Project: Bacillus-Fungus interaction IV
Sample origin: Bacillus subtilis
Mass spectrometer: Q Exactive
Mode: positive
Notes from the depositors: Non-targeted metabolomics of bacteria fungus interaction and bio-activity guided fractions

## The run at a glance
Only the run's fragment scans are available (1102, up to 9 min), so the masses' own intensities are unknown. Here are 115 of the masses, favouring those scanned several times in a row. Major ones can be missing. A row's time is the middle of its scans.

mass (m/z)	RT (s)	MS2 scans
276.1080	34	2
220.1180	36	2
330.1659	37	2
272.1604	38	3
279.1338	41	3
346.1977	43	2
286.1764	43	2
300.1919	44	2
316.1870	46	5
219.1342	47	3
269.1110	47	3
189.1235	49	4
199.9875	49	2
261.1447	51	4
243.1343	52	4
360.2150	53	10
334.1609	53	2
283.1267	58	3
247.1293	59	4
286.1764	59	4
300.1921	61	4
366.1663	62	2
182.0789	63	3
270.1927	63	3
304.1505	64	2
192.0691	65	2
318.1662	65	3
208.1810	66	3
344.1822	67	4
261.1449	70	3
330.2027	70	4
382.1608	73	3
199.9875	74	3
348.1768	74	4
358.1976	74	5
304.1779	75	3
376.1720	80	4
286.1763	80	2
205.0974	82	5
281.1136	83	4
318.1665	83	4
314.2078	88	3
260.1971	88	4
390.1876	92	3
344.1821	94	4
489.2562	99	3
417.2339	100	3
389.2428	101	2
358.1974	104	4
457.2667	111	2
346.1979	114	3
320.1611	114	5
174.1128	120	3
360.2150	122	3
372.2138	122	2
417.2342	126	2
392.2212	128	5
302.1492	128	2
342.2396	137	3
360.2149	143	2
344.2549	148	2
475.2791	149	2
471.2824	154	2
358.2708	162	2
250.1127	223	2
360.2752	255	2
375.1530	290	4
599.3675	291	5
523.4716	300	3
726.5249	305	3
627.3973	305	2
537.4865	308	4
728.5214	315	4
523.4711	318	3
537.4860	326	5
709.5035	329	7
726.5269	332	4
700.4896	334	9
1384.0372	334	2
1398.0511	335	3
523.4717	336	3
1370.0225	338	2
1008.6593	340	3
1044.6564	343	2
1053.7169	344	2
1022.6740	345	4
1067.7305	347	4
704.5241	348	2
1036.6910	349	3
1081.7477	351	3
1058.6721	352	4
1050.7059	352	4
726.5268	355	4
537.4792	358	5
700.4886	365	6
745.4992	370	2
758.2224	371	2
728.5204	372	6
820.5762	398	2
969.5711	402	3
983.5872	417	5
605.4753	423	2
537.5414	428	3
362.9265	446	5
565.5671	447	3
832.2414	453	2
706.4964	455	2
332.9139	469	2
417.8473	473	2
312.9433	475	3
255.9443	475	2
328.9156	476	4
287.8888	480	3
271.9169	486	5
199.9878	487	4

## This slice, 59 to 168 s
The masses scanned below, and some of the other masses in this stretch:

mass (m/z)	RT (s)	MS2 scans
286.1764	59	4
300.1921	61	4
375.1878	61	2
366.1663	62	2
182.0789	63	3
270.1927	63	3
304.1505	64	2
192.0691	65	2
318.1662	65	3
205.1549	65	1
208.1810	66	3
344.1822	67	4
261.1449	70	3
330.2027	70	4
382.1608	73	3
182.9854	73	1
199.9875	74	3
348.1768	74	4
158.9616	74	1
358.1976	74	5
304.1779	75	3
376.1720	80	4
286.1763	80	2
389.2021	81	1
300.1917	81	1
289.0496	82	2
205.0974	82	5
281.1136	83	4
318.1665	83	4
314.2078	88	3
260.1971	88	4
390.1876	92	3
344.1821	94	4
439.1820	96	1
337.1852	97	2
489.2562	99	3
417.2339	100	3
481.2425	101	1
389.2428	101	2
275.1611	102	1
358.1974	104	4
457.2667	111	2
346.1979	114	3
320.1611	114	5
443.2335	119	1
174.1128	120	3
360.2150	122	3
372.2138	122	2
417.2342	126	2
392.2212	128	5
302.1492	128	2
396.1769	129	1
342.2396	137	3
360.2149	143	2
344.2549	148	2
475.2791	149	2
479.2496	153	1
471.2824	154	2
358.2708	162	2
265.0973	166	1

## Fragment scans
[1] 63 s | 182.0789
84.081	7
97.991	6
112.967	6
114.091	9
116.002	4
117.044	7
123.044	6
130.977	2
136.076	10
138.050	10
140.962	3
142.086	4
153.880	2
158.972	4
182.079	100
Tentative composition C7H13NNaO3+. A better scan would help confirm this.

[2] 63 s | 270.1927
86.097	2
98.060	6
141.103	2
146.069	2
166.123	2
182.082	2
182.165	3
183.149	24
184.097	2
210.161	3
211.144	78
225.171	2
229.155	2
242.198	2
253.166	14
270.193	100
[M+H]+ of C12H23N5O2; a weak lead is cyclo(L-Leu-Arg), CC(C)CC1NC(=O)C(CCCNC(=N)N)NC1=O or something close to it. Estimated probability 0.51. Class: Carboxylic acids and derivatives.
Ranked candidates for C12H23N5O2 [M+H]+:
- cyclo(L-Leu-Arg), CC(C)CC1NC(=O)C(CCCNC(=N)N)NC1=O (0.36)
- CCC(C)C1NC(=O)C(CCCNC(=N)N)NC1=O (in silico) (0.08)
- not listed (0.56)
Assigned peaks:
- 98.060 = C5H8NO+
- 183.149 = C10H19N2O+ (loss of C2H5N3O)
- 211.144 = C11H19N2O2+ (loss of CH5N3)
- 253.166 = C12H21N4O2+ (loss of NH3)
- 270.193 = C12H24N5O2+ precursor

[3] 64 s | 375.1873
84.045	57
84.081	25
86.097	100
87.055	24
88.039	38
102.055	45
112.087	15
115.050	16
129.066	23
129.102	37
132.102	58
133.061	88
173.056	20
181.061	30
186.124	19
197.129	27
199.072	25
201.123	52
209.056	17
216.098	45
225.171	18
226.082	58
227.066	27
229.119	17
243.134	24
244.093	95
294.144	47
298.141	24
[M+H]+ of C15H26N4O7; a weak lead is Asp-Gln-Ile, CCC(C)C(NC(=O)C(CCC(N)=O)NC(=O)C(N)CC(=O)O)C(=O)O or something close to it. Estimated probability 0.51.
Assigned peaks:
- 84.045 = C4H6NO+
- 84.081 = C5H10N+
- 86.097 = C5H12N+
- 87.055 = C3H7N2O+
- 88.039 = C3H6NO2+
- 102.055 = C4H8NO2+
- 112.087 = C5H10N3+
- 115.050 = C4H7N2O2+
- 129.066 = C5H9N2O2+
- 129.102 = C6H13N2O+
- 132.102 = C6H14NO2+
- 133.061 = C4H9N2O3+
- 173.056 = C6H9N2O4+
- 181.061 = C8H9N2O3+
- 186.124 = C8H16N3O2+
- 197.129 = C10H17N2O2+
- 199.072 = C8H11N2O4+
- 201.123 = C9H17N2O3+
- 216.098 = C8H14N3O4+
- 225.171 = C11H21N4O+
- 226.082 = C9H12N3O4+
- 227.066 = C9H11N2O5+
- 229.119 = C10H17N2O4+
- 243.134 = C11H19N2O4+
- 244.093 = C9H14N3O5+
- 294.144 = C14H20N3O4+
- 298.141 = C13H20N3O5+ (loss of C2H7NO2)

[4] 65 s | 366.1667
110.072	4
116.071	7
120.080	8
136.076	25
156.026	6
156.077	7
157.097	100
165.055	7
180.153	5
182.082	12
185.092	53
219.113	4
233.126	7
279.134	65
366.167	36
[M+H]+ of C17H23N3O6; a weak lead is Ser-Pro-Tyr, NC(CO)C(=O)N1CCCC1C(=O)NC(Cc1ccc(O)cc1)C(=O)O or something close to it. Estimated probability 0.66. Class: Polypeptides.
Assigned peaks:
- 110.072 = C5H8N3+
- 116.071 = C5H10NO2+
- 120.080 = C8H10N+
- 136.076 = C8H10NO+
- 156.077 = C6H10N3O2+
- 157.097 = C7H13N2O2+
- 165.055 = C9H9O3+
- 182.082 = C9H12NO3+
- 185.092 = C8H13N2O3+
- 219.113 = C12H15N2O2+
- 279.134 = C14H19N2O4+ (loss of C3H5NO2)
- 366.167 = C17H24N3O6+ precursor

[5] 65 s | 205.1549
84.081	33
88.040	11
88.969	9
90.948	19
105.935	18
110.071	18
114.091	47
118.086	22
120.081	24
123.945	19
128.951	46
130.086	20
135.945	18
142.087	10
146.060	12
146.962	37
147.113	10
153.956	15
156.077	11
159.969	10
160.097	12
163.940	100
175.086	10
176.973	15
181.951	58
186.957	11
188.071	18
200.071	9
Tentative composition C9H21N2O3+. Much of the strong signal is not assigned to this ion.

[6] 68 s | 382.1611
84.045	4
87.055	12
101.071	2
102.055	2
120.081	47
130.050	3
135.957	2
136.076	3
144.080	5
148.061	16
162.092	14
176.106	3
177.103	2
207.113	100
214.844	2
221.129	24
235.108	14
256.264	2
Likely Ser-Phe-Glu, NC(CO)C(=O)NC(Cc1ccccc1)C(=O)NC(CCC(=O)O)C(=O)O or a close isomer (C17H23N3O7, [M+H]+). Estimated probability 0.71. Class: Polypeptides.
Assigned peaks:
- 87.055 = C3H7N2O+
- 120.081 = C8H10N+
- 144.080 = C10H10N+
- 148.061 = C5H10NO4+
- 162.092 = C10H12NO+
- 207.113 = C11H15N2O2+
- 221.129 = C12H17N2O2+
- 235.108 = C12H15N2O3+

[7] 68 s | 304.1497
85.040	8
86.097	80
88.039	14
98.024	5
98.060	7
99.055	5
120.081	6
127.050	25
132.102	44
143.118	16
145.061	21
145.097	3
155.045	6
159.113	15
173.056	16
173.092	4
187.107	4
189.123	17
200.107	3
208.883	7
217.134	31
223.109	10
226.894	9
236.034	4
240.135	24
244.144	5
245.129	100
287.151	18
Likely formula C12H21N3O6 ([M+H]+, ion C12H22N3O6+). Estimated probability 0.98. Class: Polypeptides.
Ranked candidates for C12H21N3O6 [M+H]+:
- Asp-Gly-Leu, CC(C)CC(NC(=O)CNC(=O)C(N)CC(=O)O)C(=O)O (0.15)
- Asp-Gly-Ile, CCC(C)C(NC(=O)CNC(=O)C(N)CC(=O)O)C(=O)O (0.08)
- not listed (0.77)
Assigned peaks:
- 85.040 = C3H5N2O+
- 86.097 = C5H12N+
- 88.039 = C3H6NO2+
- 98.024 = C4H4NO2+
- 98.060 = C5H8NO+
- 99.055 = C4H7N2O+
- 120.081 = C8H10N+
- 127.050 = C5H7N2O2+
- 132.102 = C6H14NO2+
- 143.118 = C7H15N2O+
- 145.061 = C5H9N2O3+
- 155.045 = C6H7N2O3+
- 159.113 = C7H15N2O2+
- 173.056 = C6H9N2O4+
- 173.092 = C7H13N2O3+
- 187.107 = C8H15N2O3+
- 189.123 = C8H17N2O3+
- 223.109 = C11H15N2O3+
- 240.135 = C11H18N3O3+ (loss of CH2O2 + H2O)

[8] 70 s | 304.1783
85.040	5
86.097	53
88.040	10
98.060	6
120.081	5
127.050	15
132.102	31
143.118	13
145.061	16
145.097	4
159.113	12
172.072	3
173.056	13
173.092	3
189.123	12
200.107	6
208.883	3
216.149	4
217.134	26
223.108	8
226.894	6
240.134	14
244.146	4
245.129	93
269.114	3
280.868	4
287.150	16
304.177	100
Likely N=C(N)NCCCC1NC(=O)C(Cc2ccccc2)NC1=O or a close isomer (C15H21N5O2, [M+H]+). Estimated probability 0.72. Class: Carboxylic acids and derivatives.
Assigned peaks:
- 85.040 = C3H5N2O+
- 86.097 = C5H12N+
- 88.040 = C3H6NO2+
- 98.060 = C5H8NO+
- 120.081 = C8H10N+
- 127.050 = C5H7N2O2+
- 132.102 = C6H14NO2+
- 143.118 = C7H15N2O+
- 145.097 = C6H13N2O2+
- 159.113 = C7H15N2O2+
- 200.107 = C13H14NO+
- 217.134 = C13H17N2O+ (loss of C2H5N3O)
- 245.129 = C14H17N2O2+ (loss of CH5N3)
- 287.150 = C15H19N4O2+ (loss of NH3)
- 304.177 = C15H22N5O2+ precursor

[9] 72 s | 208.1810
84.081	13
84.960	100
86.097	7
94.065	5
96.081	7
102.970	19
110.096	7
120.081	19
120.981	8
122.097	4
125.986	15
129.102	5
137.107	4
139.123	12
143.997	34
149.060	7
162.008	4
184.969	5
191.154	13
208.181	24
Losses from the precursor: NH3 to 191.154. Fragments with one fitting formula: 139.123 C8H15N2+, 120.081 C8H10N+, 110.096 C7H12N+, 96.081 C6H10N+, 86.097 C5H12N+, 84.081 C5H10N+.

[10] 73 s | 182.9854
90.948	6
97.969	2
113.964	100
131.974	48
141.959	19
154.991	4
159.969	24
Likely inorganic or metal-containing ion. Estimated probability 0.80.

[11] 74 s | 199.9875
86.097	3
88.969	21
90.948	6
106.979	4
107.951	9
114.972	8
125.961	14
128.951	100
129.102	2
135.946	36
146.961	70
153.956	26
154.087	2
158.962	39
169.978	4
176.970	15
Likely inorganic or metal-containing ion. Estimated probability 0.80.

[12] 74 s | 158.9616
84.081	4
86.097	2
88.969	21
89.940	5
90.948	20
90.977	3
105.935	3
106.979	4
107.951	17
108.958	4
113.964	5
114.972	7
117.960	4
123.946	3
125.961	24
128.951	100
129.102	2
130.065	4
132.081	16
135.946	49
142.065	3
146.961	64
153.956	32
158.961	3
Likely salt cluster ion. Estimated probability 0.80.

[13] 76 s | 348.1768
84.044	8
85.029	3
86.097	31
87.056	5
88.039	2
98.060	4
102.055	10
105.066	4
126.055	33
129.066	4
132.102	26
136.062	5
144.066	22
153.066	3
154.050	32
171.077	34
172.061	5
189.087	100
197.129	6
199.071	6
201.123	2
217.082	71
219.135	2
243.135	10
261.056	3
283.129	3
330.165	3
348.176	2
Likely formula C14H25N3O7 ([M+H]+, ion C14H26N3O7+). Estimated probability 0.98. Class: Carboxylic acids and derivatives.
Ranked candidates for C14H25N3O7 [M+H]+:
- Ser-Glu-Leu, CC(C)CC(NC(=O)C(CCC(=O)O)NC(=O)C(N)CO)C(=O)O (0.24)
- Ser-Glu-Ile, CCC(C)C(NC(=O)C(CCC(=O)O)NC(=O)C(N)CO)C(=O)O (0.07)
- not listed (0.69)
Assigned peaks:
- 84.044 = C4H6NO+
- 86.097 = C5H12N+
- 87.056 = C3H7N2O+
- 102.055 = C4H8NO2+
- 126.055 = C6H8NO2+
- 129.066 = C5H9N2O2+
- 132.102 = C6H14NO2+
- 144.066 = C6H10NO3+
- 154.050 = C7H8NO3+
- 171.077 = C7H11N2O3+
- 172.061 = C7H10NO4+
- 189.087 = C7H13N2O4+
- 197.129 = C10H17N2O2+
- 199.071 = C8H11N2O4+
- 217.082 = C8H13N2O5+
- 243.135 = C11H19N2O4+
- 348.176 = C14H26N3O7+ precursor

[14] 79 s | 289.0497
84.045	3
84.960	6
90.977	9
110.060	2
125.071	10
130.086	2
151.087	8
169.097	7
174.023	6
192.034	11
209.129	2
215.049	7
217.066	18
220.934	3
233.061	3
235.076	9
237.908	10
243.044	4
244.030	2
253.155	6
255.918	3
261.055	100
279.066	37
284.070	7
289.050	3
Losses from the precursor: CO to 261.055. Fragments with one fitting formula: 169.097 C8H13N2O2+, 151.087 C8H11N2O+, 125.071 C6H9N2O+.

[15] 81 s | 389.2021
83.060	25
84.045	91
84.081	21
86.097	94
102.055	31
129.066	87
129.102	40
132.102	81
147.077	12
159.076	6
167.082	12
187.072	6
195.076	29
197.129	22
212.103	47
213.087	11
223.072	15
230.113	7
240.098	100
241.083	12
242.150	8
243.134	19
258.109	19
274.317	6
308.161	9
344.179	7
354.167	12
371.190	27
Likely formula C16H28N4O7 ([M+H]+, ion C16H29N4O7+). Estimated probability 0.99.
Assigned peaks:
- 83.060 = C4H7N2+
- 84.045 = C4H6NO+
- 84.081 = C5H10N+
- 86.097 = C5H12N+
- 102.055 = C4H8NO2+
- 129.066 = C5H9N2O2+
- 129.102 = C6H13N2O+
- 132.102 = C6H14NO2+
- 147.077 = C5H11N2O3+
- 159.076 = C6H11N2O3+
- 167.082 = C8H11N2O2+
- 187.072 = C7H11N2O4+
- 195.076 = C9H11N2O3+
- 197.129 = C10H17N2O2+
- 212.103 = C9H14N3O3+
- 213.087 = C9H13N2O4+
- 230.113 = C9H16N3O4+
- 240.098 = C10H14N3O4+
- 242.150 = C11H20N3O3+
- 243.134 = C11H19N2O4+
- 258.109 = C10H16N3O5+
- 308.161 = C15H22N3O4+
- 354.167 = C16H24N3O6+ (loss of H2O + NH3)

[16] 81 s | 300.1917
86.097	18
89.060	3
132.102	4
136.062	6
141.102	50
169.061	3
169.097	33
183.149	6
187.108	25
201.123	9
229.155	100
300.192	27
[M+H]+ of C14H25N3O4; a weak lead is Ala-Pro-Ile, CCC(C)C(NC(=O)C1CCCN1C(=O)C(C)N)C(=O)O or something close to it. Estimated probability 0.52.
Ranked candidates for C14H25N3O4 [M+H]+:
- Ala-Pro-Ile, CCC(C)C(NC(=O)C1CCCN1C(=O)C(C)N)C(=O)O (0.39)
- Ala-Pro-Leu, CC(C)CC(NC(=O)C1CCCN1C(=O)C(C)N)C(=O)O (0.18)
- not listed (0.43)
Assigned peaks:
- 86.097 = C5H12N+
- 132.102 = C6H14NO2+
- 141.102 = C7H13N2O+
- 169.097 = C8H13N2O2+
- 183.149 = C10H19N2O+
- 187.108 = C8H15N2O3+
- 201.123 = C9H17N2O3+ (loss of C5H9NO)
- 229.155 = C11H21N2O3+ (loss of C3H5NO)
- 300.192 = C14H26N3O4+ precursor

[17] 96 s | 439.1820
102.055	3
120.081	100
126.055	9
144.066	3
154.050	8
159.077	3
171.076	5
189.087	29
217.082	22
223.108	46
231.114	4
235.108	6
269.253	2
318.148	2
Likely formula C19H26N4O8 ([M+H]+, ion C19H27N4O8+). Estimated probability 0.98. Class: Polypeptides.
Ranked candidates for C19H26N4O8 [M+H]+:
- NC(CO)C(=O)NC(CCC(=O)O)C(=O)NC(Cc1ccccc1)C(=O)NCC(=O)O (in silico) (0.19)
- not listed (0.81)
Assigned peaks:
- 120.081 = C8H10N+
- 126.055 = C6H8NO2+
- 154.050 = C7H8NO3+
- 171.076 = C7H11N2O3+
- 189.087 = C7H13N2O4+
- 217.082 = C8H13N2O5+
- 223.108 = C11H15N2O3+
- 235.108 = C12H15N2O3+

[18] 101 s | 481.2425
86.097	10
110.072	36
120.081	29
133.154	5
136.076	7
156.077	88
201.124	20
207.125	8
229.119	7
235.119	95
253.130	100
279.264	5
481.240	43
Likely formula C21H32N6O7 ([M+H]+, ion C21H33N6O7+). Estimated probability 0.99. Class: Polypeptides.
Assigned peaks:
- 86.097 = C5H12N+
- 110.072 = C5H8N3+
- 120.081 = C8H10N+
- 136.076 = C8H10NO+
- 156.077 = C6H10N3O2+
- 201.124 = C9H17N2O3+
- 235.119 = C11H15N4O2+
- 253.130 = C11H17N4O3+
- 481.240 = C21H33N6O7+ precursor

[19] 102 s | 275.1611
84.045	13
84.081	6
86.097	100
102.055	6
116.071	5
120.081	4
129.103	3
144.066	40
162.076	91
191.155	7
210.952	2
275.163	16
Level 3: related to the [M+H]+ ion of Leu-Glu, CC(C)CC(N)C(=O)NC(CCC(=O)O)C(=O)O, with +CH2 (+14.0157 Da). Formula C12H22N2O5, [M+H]+. Suggests one more CH2 (methylated form or homolog). The scaffold is a hypothesis.
Assigned peaks:
- 84.045 = C4H6NO+
- 84.081 = C5H10N+
- 86.097 = C5H12N+
- 102.055 = C4H8NO2+
- 116.071 = C5H10NO2+
- 129.103 = C6H13N2O+
- 144.066 = C6H10NO3+
- 162.076 = C6H12NO4+
- 275.163 = C12H23N2O5+ precursor

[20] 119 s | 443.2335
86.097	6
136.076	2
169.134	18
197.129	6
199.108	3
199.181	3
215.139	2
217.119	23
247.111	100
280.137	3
Likely formula C20H34N4O5S ([M+H]+, ion C20H35N4O5S+). Estimated probability 0.94. Class: Polypeptides.
Ranked candidates for C20H34N4O5S [M+H]+:
- CSCCC(NC(=O)C1CCCN1C(=O)C(NC(=O)C1CCCN1)C(C)C)C(=O)O (in silico) (0.21)
- not listed (0.79)
Assigned peaks:
- 86.097 = C5H12N+
- 169.134 = C9H17N2O+
- 197.129 = C10H17N2O2+
- 217.119 = C9H17N2O4+

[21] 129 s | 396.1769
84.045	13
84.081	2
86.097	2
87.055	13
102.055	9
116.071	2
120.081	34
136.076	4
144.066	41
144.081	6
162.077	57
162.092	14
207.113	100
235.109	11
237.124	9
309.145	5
Likely formula C18H25N3O7 ([M+H]+, ion C18H26N3O7+). Estimated probability 0.96. Class: Polypeptides.
Ranked candidates for C18H25N3O7 [M+H]+:
- COC(=O)C(CCC(=O)O)NC(=O)C(Cc1ccccc1)NC(=O)C(N)CO (in silico) (0.11)
- not listed (0.89)
Assigned peaks:
- 84.045 = C4H6NO+
- 87.055 = C3H7N2O+
- 102.055 = C4H8NO2+
- 120.081 = C8H10N+
- 144.066 = C6H10NO3+
- 144.081 = C10H10N+
- 162.077 = C6H12NO4+
- 162.092 = C10H12NO+
- 207.113 = C11H15N2O2+
- 235.109 = C12H15N2O3+
- 237.124 = C12H17N2O3+
- 309.145 = C15H21N2O5+ (loss of C3H5NO2)

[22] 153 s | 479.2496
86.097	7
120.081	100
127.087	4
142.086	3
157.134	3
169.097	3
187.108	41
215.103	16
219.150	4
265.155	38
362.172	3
Likely formula C23H34N4O7 ([M+H]+, ion C23H35N4O7+). Estimated probability 0.98. Class: Polypeptides.
Ranked candidates for C23H34N4O7 [M+H]+:
- CC(C)C(NC(=O)C(Cc1ccccc1)NC(=O)C(NC(=O)C(N)CC(=O)O)C(C)C)C(=O)O (in silico) (0.19)
- not listed (0.81)
Assigned peaks:
- 86.097 = C5H12N+
- 120.081 = C8H10N+
- 187.108 = C8H15N2O3+
- 215.103 = C9H15N2O4+
- 265.155 = C14H21N2O3+

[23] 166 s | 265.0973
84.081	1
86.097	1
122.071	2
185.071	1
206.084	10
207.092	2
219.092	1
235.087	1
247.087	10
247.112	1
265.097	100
Likely formula C16H12N2O2 ([M+H]+, ion C16H13N2O2+). Estimated probability 0.97.
Ranked candidates for C16H12N2O2 [M+H]+:
- [2-(9H-pyrido[3,4-b]indol-1-yl)furan-3-yl]methanol, OCc1ccoc1-c1nccc2c1[nH]c1ccccc12 (0.22)
- Perlolyrine, OCc1ccc(-c2nccc3c2[nH]c2ccccc23)o1 (0.22)
- OCc1ccc(-c2nccc3[nH]c4ccccc4c23)o1 (0.06)
- not listed (0.50)
Assigned peaks:
- 185.071 = C11H9N2O+ (loss of C5H4O)
- 206.084 = C14H10N2+•
- 207.092 = C14H11N2+ (loss of C2H2O2)
- 219.092 = C15H11N2+ (loss of CH2O2)
- 235.087 = C15H11N2O+ (loss of CH2O)
- 247.087 = C16H11N2O+ (loss of H2O)
- 265.097 = C16H13N2O2+ precursor

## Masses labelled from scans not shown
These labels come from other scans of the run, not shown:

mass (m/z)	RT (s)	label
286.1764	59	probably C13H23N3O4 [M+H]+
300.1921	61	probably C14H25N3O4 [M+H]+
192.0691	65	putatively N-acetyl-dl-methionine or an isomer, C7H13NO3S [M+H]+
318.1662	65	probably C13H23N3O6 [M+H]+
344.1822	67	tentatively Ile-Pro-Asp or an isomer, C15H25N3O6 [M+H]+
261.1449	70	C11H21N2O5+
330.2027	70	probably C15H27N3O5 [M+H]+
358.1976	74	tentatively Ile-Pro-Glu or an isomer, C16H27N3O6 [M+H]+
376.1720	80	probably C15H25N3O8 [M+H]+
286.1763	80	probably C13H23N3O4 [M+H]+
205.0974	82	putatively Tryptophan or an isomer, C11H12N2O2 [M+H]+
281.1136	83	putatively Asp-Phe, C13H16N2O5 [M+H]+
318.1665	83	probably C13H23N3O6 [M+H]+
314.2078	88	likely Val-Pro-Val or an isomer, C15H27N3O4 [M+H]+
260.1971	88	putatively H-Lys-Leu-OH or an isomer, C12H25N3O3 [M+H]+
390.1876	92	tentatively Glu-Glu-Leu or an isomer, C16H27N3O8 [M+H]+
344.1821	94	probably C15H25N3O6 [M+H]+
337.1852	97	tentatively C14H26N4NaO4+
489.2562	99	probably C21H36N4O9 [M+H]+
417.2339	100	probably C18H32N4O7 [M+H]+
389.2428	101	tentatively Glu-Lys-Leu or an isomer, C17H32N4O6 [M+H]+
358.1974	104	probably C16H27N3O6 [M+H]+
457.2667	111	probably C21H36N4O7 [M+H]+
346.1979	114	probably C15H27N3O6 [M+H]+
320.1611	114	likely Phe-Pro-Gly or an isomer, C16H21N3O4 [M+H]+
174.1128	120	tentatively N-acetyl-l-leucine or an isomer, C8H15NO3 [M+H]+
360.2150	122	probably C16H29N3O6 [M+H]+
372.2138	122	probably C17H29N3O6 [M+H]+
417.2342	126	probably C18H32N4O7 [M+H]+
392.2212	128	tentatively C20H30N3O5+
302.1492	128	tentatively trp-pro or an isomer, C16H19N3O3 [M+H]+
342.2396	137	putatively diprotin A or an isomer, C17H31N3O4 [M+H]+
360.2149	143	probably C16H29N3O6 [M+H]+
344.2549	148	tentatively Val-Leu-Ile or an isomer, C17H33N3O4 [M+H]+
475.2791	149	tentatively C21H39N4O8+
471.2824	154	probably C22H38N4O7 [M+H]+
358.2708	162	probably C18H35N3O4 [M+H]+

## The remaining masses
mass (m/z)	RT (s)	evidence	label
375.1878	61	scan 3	tentatively Asp-Gln-Ile or an isomer, C15H26N4O7 [M+H]+
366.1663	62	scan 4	tentatively Ser-Pro-Tyr or an isomer, C17H23N3O6 [M+H]+
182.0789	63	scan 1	tentatively C7H13NNaO3+
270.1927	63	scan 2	tentatively cyclo(L-Leu-Arg) or an isomer, C12H23N5O2 [M+H]+
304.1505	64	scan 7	probably C12H21N3O6 [M+H]+
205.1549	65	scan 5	tentatively C9H21N2O3+ (the spectrum may be mixed)
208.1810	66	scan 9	unknown
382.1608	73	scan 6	likely Ser-Phe-Glu or an isomer, C17H23N3O7 [M+H]+
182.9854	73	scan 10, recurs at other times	probably an inorganic or metal-containing ion (perhaps background, or a peak's tail)
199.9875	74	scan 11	probably an inorganic or metal-containing ion
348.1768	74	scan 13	probably C14H25N3O7 [M+H]+
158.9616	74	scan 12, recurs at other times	probably a salt cluster ion (perhaps background, or a peak's tail)
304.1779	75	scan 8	likely N=C(N)NCCCC1NC(=O)C(Cc2ccccc2)NC1=O or an isomer, C15H21N5O2 [M+H]+
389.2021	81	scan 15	probably C16H28N4O7 [M+H]+
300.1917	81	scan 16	tentatively Ala-Pro-Ile or an isomer, C14H25N3O4 [M+H]+
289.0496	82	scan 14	unknown
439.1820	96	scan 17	probably C19H26N4O8 [M+H]+
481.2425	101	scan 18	probably C21H32N6O7 [M+H]+
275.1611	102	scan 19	probably C12H22N2O5 [M+H]+
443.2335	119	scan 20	probably C20H34N4O5S [M+H]+
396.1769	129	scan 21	probably C18H25N3O7 [M+H]+
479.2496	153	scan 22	probably C23H34N4O7 [M+H]+
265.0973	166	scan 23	probably C16H12N2O2 [M+H]+